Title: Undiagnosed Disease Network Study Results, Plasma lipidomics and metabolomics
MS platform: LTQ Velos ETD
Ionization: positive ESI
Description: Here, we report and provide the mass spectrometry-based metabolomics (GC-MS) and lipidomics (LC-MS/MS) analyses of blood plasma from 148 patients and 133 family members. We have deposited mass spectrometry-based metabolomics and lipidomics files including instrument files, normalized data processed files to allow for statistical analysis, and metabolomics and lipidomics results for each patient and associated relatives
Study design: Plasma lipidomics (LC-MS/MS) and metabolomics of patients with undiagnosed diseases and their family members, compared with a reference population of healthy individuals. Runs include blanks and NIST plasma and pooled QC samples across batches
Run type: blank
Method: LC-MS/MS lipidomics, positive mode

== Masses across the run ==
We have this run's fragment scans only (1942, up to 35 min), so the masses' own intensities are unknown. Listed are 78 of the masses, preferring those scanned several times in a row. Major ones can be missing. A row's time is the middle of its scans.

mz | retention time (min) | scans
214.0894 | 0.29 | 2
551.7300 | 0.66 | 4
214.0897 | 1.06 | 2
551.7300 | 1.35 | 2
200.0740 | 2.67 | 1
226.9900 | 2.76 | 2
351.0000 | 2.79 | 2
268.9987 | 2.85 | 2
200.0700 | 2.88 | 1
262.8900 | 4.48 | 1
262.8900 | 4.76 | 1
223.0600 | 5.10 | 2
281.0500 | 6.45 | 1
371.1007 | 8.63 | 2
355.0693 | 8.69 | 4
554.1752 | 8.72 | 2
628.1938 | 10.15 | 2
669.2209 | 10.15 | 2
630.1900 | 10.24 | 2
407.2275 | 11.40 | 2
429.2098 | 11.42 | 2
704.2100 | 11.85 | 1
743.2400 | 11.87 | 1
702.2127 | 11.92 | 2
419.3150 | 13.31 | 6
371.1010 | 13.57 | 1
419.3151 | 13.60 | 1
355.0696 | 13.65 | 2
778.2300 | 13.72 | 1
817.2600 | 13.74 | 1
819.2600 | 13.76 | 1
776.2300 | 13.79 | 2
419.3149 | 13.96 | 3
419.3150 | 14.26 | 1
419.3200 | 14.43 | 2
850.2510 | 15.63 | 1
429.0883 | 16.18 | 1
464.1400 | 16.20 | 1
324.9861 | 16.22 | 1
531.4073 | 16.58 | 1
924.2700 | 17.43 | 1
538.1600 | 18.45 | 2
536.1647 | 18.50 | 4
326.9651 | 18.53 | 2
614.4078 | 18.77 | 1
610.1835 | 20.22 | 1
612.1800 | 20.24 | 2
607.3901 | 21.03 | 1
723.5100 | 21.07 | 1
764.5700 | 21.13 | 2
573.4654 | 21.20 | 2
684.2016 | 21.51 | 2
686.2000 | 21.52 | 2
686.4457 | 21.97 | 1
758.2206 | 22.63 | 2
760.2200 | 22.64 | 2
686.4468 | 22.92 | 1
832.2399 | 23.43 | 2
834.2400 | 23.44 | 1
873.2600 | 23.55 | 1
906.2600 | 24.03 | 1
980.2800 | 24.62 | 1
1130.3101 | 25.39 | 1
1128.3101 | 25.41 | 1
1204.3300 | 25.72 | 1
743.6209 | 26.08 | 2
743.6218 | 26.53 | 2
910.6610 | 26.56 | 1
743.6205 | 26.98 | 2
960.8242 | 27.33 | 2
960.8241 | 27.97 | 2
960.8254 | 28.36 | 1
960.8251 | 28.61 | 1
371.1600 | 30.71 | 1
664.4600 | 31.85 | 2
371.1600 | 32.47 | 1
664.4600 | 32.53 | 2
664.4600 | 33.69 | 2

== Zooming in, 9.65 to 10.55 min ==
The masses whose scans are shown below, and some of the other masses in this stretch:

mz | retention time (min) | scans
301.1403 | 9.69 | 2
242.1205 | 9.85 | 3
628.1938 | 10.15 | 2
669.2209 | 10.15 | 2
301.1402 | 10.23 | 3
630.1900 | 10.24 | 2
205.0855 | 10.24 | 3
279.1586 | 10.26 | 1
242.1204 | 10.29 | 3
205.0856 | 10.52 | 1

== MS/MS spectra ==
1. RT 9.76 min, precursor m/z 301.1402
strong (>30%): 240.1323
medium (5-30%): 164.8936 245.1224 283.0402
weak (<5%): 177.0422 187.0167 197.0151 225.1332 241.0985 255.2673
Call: Tentative composition C16H22NaO4+. A better scan would help confirm this.

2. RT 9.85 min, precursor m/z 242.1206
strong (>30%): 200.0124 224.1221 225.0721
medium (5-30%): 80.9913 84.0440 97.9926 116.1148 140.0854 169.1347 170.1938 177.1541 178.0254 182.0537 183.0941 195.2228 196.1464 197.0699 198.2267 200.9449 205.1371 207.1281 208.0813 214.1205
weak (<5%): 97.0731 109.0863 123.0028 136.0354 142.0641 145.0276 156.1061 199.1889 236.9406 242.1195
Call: Tentative composition C12H20NO2S+. A better scan would help confirm this. Much of the strong signal is not assigned to this ion.

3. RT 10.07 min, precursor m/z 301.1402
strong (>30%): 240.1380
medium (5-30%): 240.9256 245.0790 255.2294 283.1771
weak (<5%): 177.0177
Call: Tentative composition C16H22NaO4+. A better scan would help confirm this.

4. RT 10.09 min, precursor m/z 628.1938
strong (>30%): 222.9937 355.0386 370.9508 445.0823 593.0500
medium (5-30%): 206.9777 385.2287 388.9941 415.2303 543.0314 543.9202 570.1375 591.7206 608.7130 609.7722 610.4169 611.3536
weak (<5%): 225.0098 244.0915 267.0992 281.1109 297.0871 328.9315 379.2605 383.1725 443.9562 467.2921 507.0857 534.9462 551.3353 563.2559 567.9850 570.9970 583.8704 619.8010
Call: Reads as siloxane background ion. A better scan would help confirm this. Confidence 0.93.

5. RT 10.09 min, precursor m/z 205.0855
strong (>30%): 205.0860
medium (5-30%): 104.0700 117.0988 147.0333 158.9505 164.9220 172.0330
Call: Tentative composition C12H13O3+. A better scan would help confirm this.

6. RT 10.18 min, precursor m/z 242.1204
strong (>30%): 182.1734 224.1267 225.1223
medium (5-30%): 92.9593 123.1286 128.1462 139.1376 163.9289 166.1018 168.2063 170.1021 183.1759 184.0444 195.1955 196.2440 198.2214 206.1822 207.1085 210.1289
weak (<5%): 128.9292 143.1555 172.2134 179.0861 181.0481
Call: Tentative composition C12H20NO2S+. A better scan would help confirm this. Much of the strong signal is not assigned to this ion.

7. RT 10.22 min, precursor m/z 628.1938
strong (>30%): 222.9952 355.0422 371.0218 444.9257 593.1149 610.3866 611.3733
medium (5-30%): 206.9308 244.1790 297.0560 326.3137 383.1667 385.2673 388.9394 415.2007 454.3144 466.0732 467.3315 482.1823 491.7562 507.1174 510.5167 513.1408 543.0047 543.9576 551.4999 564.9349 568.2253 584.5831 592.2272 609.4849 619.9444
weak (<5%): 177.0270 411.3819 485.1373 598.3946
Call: Reads as siloxane background ion. A better scan would help confirm this. Confidence 0.91.

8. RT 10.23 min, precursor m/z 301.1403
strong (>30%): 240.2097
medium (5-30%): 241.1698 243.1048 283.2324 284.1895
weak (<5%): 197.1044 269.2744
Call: Composition C16H22NaO4+; not identified further. Another ion of the same compound would help confirm this.

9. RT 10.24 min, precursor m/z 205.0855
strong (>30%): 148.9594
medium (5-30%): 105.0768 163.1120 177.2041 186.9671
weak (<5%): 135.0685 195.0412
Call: Tentative composition C12H13O3+. A better scan would help confirm this. Much of the strong signal is not assigned to this ion.

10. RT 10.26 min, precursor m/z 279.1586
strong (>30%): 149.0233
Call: Likely formula C16H22O4 ([M+H]+, ion C16H23O4+). Confidence 0.84. Class: Benzene and substituted derivatives.
Candidates for C16H22O4 [M+H]+, with the chance of each:
Diisobutyl phthalate, CC(C)COC(=O)c1ccccc1C(=O)OCC(C)C (26%)
Dibutyl phthalate, CCCCOC(=O)c1ccccc1C(=O)OCCCC (5%)
Octyl hydrogen phthalate, CCCCCCCCOC(=O)c1ccccc1C(=O)O (4%)
something else (65%)
Fragment ions:
149.0233 = C8H5O3+

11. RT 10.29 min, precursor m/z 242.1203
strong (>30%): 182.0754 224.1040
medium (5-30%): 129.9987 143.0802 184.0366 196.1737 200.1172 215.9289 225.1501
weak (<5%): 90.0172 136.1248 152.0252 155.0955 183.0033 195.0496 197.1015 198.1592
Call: Tentative composition C12H20NO2S+. A better scan would help confirm this. Much of the strong signal is not assigned to this ion.

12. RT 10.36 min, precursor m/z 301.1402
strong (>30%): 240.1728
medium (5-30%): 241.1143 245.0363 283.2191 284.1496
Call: Composition C16H22NaO4+; not identified further. Another ion of the same compound would help confirm this.

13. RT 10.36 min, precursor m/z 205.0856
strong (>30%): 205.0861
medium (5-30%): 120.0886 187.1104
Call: Tentative composition C12H13O3+. A better scan would help confirm this.

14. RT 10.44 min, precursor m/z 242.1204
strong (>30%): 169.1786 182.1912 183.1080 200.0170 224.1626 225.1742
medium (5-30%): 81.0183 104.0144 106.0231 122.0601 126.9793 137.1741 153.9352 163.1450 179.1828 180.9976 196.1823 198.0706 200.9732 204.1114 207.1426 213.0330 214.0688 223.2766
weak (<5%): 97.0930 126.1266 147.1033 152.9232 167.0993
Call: Tentative composition C12H20NO2S+. A better scan would help confirm this. Much of the strong signal is not assigned to this ion.

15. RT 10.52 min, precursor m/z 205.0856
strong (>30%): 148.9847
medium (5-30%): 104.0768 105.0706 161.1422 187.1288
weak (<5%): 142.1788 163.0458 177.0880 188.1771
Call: Tentative composition C12H13O3+. A better scan would help confirm this. Much of the strong signal is not assigned to this ion.

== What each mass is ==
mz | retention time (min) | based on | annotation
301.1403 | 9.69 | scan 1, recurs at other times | tentatively C16H22NaO4+ (perhaps background, or a peak's tail)
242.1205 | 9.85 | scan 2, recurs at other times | tentatively C12H20NO2S+ (the spectrum may be mixed) (perhaps background, or a peak's tail)
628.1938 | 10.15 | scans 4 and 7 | probably a siloxane background ion
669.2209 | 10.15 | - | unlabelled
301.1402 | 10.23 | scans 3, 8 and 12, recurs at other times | tentatively C16H22NaO4+ (perhaps background, or a peak's tail)
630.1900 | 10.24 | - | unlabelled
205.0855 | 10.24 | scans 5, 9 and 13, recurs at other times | tentatively C12H13O3+ (perhaps background, or a peak's tail)
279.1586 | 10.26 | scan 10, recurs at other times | probably C16H22O4 [M+H]+ (perhaps background, or a peak's tail)
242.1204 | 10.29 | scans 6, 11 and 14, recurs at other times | tentatively C12H20NO2S+ (the spectrum may be mixed) (perhaps background, or a peak's tail)
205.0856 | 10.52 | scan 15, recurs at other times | tentatively C12H13O3+ (the spectrum may be mixed) (perhaps background, or a peak's tail)